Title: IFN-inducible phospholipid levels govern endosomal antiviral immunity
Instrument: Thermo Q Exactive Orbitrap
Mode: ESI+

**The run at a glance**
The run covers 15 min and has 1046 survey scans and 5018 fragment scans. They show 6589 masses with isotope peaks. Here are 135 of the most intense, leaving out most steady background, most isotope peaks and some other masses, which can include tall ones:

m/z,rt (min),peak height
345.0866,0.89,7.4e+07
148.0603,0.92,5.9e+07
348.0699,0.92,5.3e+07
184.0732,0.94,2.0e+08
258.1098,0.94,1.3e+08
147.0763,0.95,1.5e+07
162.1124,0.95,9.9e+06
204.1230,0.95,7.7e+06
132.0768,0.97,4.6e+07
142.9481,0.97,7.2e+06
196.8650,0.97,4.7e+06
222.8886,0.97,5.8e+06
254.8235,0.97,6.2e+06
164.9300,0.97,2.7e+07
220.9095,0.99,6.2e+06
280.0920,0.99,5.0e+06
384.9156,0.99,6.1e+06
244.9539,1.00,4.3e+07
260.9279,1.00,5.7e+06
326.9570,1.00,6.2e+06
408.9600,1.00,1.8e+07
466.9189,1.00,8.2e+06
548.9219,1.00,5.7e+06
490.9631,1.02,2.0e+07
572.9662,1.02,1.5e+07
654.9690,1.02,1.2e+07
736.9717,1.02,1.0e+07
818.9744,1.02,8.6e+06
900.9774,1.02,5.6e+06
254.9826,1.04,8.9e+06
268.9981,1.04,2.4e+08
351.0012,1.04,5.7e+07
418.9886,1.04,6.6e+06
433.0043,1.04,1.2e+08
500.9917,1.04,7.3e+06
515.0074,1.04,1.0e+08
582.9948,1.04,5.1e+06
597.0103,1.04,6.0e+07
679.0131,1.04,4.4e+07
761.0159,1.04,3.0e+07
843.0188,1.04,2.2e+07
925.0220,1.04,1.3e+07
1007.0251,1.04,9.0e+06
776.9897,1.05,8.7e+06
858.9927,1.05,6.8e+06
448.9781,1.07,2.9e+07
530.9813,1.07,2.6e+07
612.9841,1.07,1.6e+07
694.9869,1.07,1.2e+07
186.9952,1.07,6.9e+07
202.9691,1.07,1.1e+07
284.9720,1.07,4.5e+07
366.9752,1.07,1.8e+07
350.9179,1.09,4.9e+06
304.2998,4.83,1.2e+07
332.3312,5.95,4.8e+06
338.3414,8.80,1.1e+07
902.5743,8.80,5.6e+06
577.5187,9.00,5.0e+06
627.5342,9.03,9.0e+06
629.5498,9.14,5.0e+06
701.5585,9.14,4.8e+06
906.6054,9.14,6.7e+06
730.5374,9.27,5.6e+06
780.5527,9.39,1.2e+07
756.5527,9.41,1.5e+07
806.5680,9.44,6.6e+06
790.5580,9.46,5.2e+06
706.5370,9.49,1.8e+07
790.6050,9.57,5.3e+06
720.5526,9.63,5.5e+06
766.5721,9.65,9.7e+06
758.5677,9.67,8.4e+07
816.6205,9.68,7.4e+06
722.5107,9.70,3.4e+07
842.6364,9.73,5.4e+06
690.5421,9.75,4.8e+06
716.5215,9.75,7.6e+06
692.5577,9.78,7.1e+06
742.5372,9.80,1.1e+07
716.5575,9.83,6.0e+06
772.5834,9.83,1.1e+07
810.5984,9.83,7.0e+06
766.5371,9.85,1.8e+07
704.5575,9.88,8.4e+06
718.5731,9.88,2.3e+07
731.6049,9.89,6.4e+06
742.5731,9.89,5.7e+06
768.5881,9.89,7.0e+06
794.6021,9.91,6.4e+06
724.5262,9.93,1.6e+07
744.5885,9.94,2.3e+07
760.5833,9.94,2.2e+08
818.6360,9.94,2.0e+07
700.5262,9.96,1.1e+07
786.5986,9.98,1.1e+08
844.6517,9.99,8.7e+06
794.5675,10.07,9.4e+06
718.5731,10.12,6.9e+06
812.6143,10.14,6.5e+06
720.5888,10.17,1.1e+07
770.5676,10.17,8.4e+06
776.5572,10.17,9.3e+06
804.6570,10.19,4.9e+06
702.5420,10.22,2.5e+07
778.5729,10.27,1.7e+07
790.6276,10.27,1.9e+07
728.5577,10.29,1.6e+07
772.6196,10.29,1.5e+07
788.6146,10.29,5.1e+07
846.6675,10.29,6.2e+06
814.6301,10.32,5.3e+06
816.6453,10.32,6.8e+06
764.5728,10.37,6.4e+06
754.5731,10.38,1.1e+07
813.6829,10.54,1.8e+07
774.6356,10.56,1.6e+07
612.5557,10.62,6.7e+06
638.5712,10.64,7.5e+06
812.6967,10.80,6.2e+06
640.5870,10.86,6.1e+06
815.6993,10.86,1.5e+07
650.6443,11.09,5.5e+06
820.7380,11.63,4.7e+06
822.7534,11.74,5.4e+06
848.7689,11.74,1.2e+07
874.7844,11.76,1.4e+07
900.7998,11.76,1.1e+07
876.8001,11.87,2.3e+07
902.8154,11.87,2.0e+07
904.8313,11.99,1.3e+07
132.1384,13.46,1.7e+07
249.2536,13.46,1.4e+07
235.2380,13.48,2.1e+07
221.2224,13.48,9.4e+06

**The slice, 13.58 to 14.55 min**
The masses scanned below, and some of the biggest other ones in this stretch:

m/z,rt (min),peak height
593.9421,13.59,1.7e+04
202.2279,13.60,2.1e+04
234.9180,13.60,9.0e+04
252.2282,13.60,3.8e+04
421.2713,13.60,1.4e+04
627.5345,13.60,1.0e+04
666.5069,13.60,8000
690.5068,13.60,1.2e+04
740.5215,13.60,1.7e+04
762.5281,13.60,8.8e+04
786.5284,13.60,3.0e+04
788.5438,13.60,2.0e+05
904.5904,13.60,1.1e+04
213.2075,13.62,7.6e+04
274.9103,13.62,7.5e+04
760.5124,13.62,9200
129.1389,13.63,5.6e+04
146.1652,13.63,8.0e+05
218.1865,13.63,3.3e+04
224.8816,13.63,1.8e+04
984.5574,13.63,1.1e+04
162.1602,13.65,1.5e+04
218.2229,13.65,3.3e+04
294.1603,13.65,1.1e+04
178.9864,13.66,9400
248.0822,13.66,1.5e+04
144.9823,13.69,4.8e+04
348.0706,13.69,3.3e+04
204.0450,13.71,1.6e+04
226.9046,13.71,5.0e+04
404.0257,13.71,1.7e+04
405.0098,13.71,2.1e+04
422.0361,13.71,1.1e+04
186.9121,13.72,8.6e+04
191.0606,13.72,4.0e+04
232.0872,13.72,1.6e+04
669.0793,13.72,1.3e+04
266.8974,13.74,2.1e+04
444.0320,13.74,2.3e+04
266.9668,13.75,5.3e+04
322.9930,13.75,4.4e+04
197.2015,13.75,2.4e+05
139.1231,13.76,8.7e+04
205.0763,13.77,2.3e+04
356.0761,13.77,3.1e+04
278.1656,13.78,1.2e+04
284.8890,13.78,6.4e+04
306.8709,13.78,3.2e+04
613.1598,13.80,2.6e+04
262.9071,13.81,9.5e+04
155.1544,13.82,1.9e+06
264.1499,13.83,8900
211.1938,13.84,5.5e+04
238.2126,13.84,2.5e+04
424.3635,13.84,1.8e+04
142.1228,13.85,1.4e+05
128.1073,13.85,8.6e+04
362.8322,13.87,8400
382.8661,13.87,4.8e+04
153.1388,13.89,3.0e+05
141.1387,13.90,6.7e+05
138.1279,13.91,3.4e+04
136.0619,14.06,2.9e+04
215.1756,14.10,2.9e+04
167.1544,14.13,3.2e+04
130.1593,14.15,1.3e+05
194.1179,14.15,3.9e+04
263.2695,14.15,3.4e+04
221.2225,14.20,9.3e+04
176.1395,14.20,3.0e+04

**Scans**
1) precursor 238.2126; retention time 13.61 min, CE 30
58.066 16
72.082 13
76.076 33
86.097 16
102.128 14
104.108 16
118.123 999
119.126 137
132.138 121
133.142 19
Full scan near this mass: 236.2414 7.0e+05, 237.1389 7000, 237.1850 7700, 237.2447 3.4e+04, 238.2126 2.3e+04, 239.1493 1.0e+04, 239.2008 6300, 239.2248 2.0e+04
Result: Small ions: 132.138 C7H18NO+, 118.123 C6H16NO+.

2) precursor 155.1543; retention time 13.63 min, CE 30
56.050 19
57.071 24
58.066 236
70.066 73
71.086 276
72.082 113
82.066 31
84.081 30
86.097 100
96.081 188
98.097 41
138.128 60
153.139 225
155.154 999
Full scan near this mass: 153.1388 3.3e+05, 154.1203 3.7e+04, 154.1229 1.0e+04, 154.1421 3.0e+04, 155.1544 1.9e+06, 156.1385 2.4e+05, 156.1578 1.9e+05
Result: Composition C9H19N2+; not identified further. (p = 0.98).
Peak assignments: 56.050 = C3H6N+ loss of C6H13N | 57.071 = C4H9+ loss of C5H10N2 | 58.066 = C3H8N+ loss of C6H11N | 70.066 = C4H8N+ loss of C5H11N | 71.086 = C5H11+ loss of C4H8N2 | 72.082 = C4H10N+ loss of C5H9N | 82.066 = C5H8N+ loss of C4H11N | 84.081 = C5H10N+ loss of C4H9N | 86.097 = C5H12N+ loss of C4H7N | 96.081 = C6H10N+ loss of C3H9N | 98.097 = C6H12N+ loss of C3H7N | 138.128 = C9H16N+ loss of NH3 | 155.154 = C9H19N2+ precursor

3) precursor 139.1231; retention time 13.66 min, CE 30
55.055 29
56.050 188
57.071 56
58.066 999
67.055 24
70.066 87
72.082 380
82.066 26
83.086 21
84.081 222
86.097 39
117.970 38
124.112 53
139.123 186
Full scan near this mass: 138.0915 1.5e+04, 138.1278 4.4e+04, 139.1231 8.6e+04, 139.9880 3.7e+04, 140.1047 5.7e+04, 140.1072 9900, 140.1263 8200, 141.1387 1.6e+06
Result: Composition C8H15N2+; not identified further. (p = 1.00).
Peak assignments: 56.050 = C3H6N+ loss of C5H9N | 57.071 = C4H9+ loss of C4H6N2 | 58.066 = C3H8N+ loss of C5H7N | 70.066 = C4H8N+ loss of C4H7N | 72.082 = C4H10N+ loss of C4H5N | 84.081 = C5H10N+ loss of C3H5N | 139.123 = C8H15N2+ precursor

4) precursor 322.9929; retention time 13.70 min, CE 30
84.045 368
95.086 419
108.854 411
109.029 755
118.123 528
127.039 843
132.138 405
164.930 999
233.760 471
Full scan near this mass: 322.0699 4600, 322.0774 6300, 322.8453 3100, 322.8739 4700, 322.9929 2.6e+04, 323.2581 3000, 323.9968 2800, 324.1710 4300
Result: Composition C6H13O11P2+; not identified further. A better scan would help confirm this. Some main peaks are unassigned, so the spectrum may be mixed.

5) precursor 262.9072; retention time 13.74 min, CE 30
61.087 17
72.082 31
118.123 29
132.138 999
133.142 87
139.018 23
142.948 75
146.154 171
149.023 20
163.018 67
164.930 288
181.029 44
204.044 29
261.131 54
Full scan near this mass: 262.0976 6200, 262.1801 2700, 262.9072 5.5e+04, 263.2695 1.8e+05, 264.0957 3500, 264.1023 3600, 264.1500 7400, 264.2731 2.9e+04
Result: No confident match or formula. The spectrum may be mixed.

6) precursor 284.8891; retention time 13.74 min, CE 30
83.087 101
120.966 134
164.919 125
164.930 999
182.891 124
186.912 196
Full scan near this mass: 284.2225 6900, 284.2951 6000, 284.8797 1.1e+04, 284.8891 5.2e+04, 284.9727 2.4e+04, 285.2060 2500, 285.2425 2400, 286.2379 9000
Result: Likely inorganic or metal-containing ion. (p = 0.80) The spectrum may be mixed.

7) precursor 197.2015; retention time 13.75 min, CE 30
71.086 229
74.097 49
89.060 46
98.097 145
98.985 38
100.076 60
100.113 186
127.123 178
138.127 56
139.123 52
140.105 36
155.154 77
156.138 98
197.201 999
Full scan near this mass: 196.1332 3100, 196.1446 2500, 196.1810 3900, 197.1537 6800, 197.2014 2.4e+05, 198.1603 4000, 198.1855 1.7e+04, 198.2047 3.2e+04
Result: Composition C12H25N2+; not identified further. (p = 0.96).
Peak assignments: 71.086 = C5H11+ | 74.097 = C4H12N+ | 98.097 = C6H12N+ loss of C6H13N | 100.113 = C6H14N+ loss of C6H11N | 127.123 = C7H15N2+ loss of C5H10 | 138.127 = C9H16N+ loss of C3H9N | 139.123 = C8H15N2+ loss of C4H10 | 155.154 = C9H19N2+ loss of C3H6 | 197.201 = C12H25N2+ precursor

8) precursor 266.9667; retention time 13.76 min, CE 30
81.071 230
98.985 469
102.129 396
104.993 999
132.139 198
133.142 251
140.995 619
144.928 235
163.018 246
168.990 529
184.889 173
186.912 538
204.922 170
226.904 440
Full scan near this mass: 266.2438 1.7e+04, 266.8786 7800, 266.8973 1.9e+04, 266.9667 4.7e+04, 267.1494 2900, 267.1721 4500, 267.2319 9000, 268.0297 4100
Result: Composition C3H9O10P2+; not identified further. Some main peaks are unassigned, so the spectrum may be mixed. The spectrum may be mixed.

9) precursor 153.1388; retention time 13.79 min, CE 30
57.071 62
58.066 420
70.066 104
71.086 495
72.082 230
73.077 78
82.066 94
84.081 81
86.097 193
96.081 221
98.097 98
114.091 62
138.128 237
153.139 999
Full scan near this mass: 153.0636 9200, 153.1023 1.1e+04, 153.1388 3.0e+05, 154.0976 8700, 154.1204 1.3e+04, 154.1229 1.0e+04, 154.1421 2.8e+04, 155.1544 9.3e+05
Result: Composition C9H17N2+; not identified further. (p = 0.99).
Peak assignments: 57.071 = C4H9+ loss of C5H8N2 | 58.066 = C3H8N+ loss of C6H9N | 70.066 = C4H8N+ loss of C5H9N | 71.086 = C5H11+ loss of C4H6N2 | 72.082 = C4H10N+ loss of C5H7N | 73.077 = C3H9N2+ loss of C6H8 | 82.066 = C5H8N+ loss of C4H9N | 84.081 = C5H10N+ loss of C4H7N | 86.097 = C5H12N+ loss of C4H5N | 96.081 = C6H10N+ loss of C3H7N | 98.097 = C6H12N+ loss of C3H5N | 153.139 = C9H17N2+ precursor

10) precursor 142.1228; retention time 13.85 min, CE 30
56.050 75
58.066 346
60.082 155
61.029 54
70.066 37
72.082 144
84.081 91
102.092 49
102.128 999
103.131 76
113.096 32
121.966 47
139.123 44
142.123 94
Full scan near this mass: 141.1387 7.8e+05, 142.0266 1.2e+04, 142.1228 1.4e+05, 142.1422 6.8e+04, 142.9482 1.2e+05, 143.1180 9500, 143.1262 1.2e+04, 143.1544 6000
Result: Composition C8H16NO+; not identified further. (p = 0.96).
Peak assignments: 56.050 = C3H6N+ loss of C5H10O | 58.066 = C3H8N+ loss of C5H8O | 60.082 = C3H10N+ loss of C5H6O | 72.082 = C4H10N+ loss of C4H6O | 84.081 = C5H10N+ loss of C3H6O | 102.092 = C5H12NO+ loss of C3H4 | 142.123 = C8H16NO+ precursor

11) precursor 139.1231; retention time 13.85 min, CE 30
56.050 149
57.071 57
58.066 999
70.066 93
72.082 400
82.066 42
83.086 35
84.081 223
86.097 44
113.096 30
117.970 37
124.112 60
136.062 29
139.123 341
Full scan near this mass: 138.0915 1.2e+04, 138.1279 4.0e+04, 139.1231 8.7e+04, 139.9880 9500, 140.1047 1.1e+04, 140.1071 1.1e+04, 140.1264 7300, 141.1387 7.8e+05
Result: Composition C8H15N2+; not identified further. (p = 1.00).
Peak assignments: 56.050 = C3H6N+ loss of C5H9N | 57.071 = C4H9+ loss of C4H6N2 | 58.066 = C3H8N+ loss of C5H7N | 70.066 = C4H8N+ loss of C4H7N | 72.082 = C4H10N+ loss of C4H5N | 82.066 = C5H8N+ loss of C3H7N | 84.081 = C5H10N+ loss of C3H5N | 86.097 = C5H12N+ loss of C3H3N | 139.123 = C8H15N2+ precursor

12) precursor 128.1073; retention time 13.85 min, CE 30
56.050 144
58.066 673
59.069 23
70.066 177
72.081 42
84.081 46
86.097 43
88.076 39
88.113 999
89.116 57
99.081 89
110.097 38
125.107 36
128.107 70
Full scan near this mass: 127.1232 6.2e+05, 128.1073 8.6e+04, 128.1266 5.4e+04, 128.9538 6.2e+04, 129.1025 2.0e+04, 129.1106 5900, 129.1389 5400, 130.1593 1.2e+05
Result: Composition C7H14NO+; not identified further. (p = 0.97).
Peak assignments: 56.050 = C3H6N+ loss of C4H8O | 58.066 = C3H8N+ loss of C4H6O | 70.066 = C4H8N+ loss of C3H6O | 72.081 = C4H10N+ loss of C3H4O | 84.081 = C5H10N+ loss of C2H4O | 86.097 = C5H12N+ loss of C2H2O | 99.081 = C6H11O+ loss of CH3N | 128.107 = C7H14NO+ precursor

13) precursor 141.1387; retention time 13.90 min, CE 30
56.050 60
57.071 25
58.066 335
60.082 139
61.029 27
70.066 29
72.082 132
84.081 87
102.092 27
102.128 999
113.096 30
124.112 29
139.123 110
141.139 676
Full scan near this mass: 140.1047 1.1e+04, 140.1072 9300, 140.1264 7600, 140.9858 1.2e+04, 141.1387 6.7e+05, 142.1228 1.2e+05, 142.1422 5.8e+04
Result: Composition C8H17N2+; not identified further. (p = 0.99).
Peak assignments: 56.050 = C3H6N+ loss of C5H11N | 58.066 = C3H8N+ loss of C5H9N | 60.082 = C3H10N+ loss of C5H7N | 72.082 = C4H10N+ loss of C4H7N | 84.081 = C5H10N+ loss of C3H7N | 102.128 = C6H16N+ loss of C2HN | 141.139 = C8H17N2+ precursor

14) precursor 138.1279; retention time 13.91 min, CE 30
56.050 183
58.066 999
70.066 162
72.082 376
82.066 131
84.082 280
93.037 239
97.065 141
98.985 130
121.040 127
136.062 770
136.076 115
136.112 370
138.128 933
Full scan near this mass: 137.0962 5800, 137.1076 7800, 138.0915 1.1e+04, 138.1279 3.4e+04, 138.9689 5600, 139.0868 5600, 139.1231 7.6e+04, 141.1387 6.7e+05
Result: Composition C9H16N+; not identified further. (p = 0.99).
Peak assignments: 56.050 = C3H6N+ loss of C6H10 | 58.066 = C3H8N+ loss of C6H8 | 70.066 = C4H8N+ loss of C5H8 | 72.082 = C4H10N+ loss of C5H6 | 82.066 = C5H8N+ loss of C4H8 | 84.082 = C5H10N+ loss of C4H6 | 138.128 = C9H16N+ precursor

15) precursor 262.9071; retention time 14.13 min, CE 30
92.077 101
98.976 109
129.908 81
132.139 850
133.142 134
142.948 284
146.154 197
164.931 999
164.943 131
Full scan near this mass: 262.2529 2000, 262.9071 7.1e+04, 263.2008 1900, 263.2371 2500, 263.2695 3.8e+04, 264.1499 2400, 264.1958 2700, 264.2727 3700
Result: Likely inorganic or metal-containing ion. A better scan would help confirm this. (p = 0.78)

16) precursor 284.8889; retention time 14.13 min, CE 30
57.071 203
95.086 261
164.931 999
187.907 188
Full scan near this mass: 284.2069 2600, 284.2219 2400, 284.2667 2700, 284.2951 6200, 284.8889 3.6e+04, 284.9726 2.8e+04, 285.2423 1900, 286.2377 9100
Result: Likely inorganic or metal-containing ion. A better scan would help confirm this. (p = 0.78) The spectrum may be mixed.

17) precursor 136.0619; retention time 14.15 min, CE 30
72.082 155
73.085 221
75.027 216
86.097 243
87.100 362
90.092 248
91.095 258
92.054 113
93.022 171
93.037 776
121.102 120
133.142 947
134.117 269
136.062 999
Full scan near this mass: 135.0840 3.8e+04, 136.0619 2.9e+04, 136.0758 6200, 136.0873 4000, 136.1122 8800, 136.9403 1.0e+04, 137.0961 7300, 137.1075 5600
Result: Unknown.

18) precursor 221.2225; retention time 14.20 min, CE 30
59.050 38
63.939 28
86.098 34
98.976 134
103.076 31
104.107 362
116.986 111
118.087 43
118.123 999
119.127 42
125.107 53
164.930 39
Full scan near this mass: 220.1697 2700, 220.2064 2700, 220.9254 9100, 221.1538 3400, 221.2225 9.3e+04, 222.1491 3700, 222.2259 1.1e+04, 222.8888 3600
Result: Small ions: 118.123 C6H16NO+, 104.107 C5H14NO+.

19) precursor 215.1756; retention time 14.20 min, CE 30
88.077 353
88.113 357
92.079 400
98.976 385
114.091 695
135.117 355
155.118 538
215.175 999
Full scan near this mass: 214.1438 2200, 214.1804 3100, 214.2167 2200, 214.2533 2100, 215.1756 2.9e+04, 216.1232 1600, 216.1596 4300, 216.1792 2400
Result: C11H23N2O2+; most likely C11H22N2O2 as [M+H]+. No structure assigned. (p = 0.75).
Peak assignments: 88.077 = C4H10NO+ | 88.113 = C5H14N+ | 114.091 = C6H12NO+ | 135.117 = C10H15+ | 155.118 = C8H15N2O+ loss of C3H8O | 215.175 = C11H23N2O2+ precursor

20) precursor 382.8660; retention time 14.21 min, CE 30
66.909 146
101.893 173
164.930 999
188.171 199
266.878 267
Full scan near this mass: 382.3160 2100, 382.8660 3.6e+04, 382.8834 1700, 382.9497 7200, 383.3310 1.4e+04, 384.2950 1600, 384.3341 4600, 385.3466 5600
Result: Likely inorganic or metal-containing ion. (p = 0.65)

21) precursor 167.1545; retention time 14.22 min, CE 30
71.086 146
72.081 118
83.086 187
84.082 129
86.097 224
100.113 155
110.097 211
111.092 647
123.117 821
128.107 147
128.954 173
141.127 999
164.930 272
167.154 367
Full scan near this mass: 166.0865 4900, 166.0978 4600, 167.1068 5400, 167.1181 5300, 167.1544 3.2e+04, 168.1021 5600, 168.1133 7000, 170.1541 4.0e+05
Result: Composition C10H19N2+; not identified further. A better scan would help confirm this. (p = 0.91).
Peak assignments: 71.086 = C5H11+ loss of C5H8N2 | 72.081 = C4H10N+ loss of C6H9N | 83.086 = C6H11+ loss of C4H8N2 | 84.082 = C5H10N+ loss of C5H9N | 86.097 = C5H12N+ loss of C5H7N | 100.113 = C6H14N+ loss of C4H5N | 110.097 = C7H12N+ loss of C3H7N | 111.092 = C6H11N2+ loss of C4H8 | 123.117 = C9H15+ loss of CH4N2 | 167.154 = C10H19N2+ precursor

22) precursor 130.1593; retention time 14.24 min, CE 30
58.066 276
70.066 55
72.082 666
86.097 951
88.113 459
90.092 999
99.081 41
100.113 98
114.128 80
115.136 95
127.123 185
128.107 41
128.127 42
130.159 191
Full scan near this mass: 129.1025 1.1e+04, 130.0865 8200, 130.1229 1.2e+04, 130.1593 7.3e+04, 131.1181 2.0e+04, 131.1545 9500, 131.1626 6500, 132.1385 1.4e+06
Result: Composition C8H20N+; not identified further. (p = 0.95). Class: Organonitrogen compounds.
Peak assignments: 58.066 = C3H8N+ loss of C5H12 | 72.082 = C4H10N+ loss of C4H10 | 86.097 = C5H12N+ loss of C3H8 | 88.113 = C5H14N+ loss of C3H6 | 100.113 = C6H14N+ loss of C2H6 | 114.128 = C7H16N+ loss of CH4 | 130.159 = C8H20N+ precursor
Chance of each structure for C8H20N [M]+: 6% diethyl-methyl-propylazanium, CCC[N+](C)(CC)CC | 4% Tetraethylammonium, CC[N+](CC)(CC)CC | 90% none of these

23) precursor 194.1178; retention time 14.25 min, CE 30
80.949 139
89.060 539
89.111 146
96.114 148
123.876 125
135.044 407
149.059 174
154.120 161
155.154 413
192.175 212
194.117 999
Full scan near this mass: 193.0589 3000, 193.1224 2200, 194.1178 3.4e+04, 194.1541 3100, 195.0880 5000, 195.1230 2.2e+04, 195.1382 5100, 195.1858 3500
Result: Neutral losses: C3H9N to 135.044. Small ions: 89.060 C4H9O2+.

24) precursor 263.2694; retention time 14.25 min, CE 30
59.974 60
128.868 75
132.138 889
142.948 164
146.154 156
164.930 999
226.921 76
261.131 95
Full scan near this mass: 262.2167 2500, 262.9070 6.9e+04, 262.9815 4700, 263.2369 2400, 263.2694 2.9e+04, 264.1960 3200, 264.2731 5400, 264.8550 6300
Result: Composition C14H35N2O2+; not identified further. This ion alone may not settle the call. Some main peaks are unassigned, so the spectrum may be mixed. The spectrum may be mixed.

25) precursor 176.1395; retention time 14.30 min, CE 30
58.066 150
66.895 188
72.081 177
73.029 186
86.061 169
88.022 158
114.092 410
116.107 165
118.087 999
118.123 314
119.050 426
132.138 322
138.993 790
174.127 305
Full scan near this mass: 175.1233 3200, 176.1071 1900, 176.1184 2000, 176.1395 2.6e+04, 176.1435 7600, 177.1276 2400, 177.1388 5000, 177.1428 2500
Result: Small ions: 132.138 C7H18NO+, 118.123 C6H16NO+, 118.087 C5H12NO2+, 86.061 C4H8NO+, 73.029 C3H5O2+, 72.081 C4H10N+.

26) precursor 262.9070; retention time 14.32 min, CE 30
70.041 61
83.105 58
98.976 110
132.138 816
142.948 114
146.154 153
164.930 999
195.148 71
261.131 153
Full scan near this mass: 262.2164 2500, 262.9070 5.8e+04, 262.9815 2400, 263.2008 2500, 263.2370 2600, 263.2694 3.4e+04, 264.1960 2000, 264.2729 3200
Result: Likely inorganic or metal-containing ion. (p = 0.80)

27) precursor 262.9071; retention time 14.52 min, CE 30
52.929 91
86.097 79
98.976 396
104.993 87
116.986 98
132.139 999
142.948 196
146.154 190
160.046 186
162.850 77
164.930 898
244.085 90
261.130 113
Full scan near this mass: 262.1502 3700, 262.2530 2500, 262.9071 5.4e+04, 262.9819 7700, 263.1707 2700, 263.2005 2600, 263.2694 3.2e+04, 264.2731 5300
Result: Neutral losses: H3PO4 to 164.930. The spectrum may be mixed.

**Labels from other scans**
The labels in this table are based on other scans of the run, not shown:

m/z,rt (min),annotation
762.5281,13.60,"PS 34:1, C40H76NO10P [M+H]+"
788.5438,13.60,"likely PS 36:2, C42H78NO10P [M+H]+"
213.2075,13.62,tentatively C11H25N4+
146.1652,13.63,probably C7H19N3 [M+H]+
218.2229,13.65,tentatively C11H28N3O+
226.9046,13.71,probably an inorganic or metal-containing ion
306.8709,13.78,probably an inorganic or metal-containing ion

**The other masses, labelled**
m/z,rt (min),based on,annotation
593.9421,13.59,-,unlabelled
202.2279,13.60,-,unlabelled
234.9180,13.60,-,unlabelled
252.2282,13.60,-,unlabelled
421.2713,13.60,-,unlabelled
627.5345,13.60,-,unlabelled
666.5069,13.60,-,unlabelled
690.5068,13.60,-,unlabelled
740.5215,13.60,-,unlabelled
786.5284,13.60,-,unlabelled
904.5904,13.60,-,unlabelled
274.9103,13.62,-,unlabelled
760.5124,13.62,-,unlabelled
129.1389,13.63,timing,probably [M+H-NH3]+ of the molecule that gives 146.1652 (C7H19N3)
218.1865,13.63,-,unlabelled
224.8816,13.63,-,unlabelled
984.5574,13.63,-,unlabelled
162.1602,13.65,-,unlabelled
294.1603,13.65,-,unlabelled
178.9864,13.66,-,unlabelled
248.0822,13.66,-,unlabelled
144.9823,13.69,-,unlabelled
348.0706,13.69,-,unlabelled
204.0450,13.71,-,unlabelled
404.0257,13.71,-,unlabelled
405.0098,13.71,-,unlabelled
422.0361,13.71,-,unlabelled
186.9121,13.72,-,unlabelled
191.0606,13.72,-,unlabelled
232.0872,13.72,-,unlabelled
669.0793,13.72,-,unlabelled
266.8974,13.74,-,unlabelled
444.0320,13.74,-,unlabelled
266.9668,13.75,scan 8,probably C3H9O10P2+ (the spectrum may be mixed)
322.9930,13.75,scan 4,probably C6H13O11P2+ (the spectrum may be mixed)
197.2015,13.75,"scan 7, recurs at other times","C12H25N2+ (perhaps background, or a peak's tail)"
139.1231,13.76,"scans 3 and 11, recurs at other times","C8H15N2+ (perhaps background, or a peak's tail)"
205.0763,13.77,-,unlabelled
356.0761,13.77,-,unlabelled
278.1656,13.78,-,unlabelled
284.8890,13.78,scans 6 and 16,probably an inorganic or metal-containing ion
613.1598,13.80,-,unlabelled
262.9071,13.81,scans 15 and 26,probably an inorganic or metal-containing ion
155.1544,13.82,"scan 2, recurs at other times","C9H19N2+ (perhaps background, or a peak's tail)"
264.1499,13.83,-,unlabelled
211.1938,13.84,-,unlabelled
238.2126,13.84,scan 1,unlabelled
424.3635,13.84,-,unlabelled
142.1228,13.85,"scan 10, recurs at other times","C8H16NO+ (perhaps background, or a peak's tail)"
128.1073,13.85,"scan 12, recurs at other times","C7H14NO+ (perhaps background, or a peak's tail)"
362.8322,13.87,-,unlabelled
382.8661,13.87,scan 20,probably an inorganic or metal-containing ion
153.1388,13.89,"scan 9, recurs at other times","C9H17N2+ (perhaps background, or a peak's tail)"
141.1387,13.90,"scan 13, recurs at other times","C8H17N2+ (perhaps background, or a peak's tail)"
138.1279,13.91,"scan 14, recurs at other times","C9H16N+ (perhaps background, or a peak's tail)"
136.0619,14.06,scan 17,unlabelled
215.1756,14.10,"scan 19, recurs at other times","probably C11H22N2O2 [M+H]+ (perhaps background, or a peak's tail)"
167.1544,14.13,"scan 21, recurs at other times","probably C10H19N2+ (perhaps background, or a peak's tail)"
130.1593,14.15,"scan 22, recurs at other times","C8H20N+ (perhaps background, or a peak's tail)"
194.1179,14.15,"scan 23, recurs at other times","unlabelled (perhaps background, or a peak's tail)"
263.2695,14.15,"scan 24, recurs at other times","probably C14H35N2O2+ (the spectrum may be mixed) (perhaps background, or a peak's tail)"
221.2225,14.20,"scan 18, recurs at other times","unlabelled (perhaps background, or a peak's tail)"
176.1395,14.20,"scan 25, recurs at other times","unlabelled (perhaps background, or a peak's tail)"

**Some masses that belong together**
- At 13.63 min, 2 masses probably come from one molecule, C7H19N3: 146.1652 [M+H]+ and 129.1389 [M+H-NH3]+.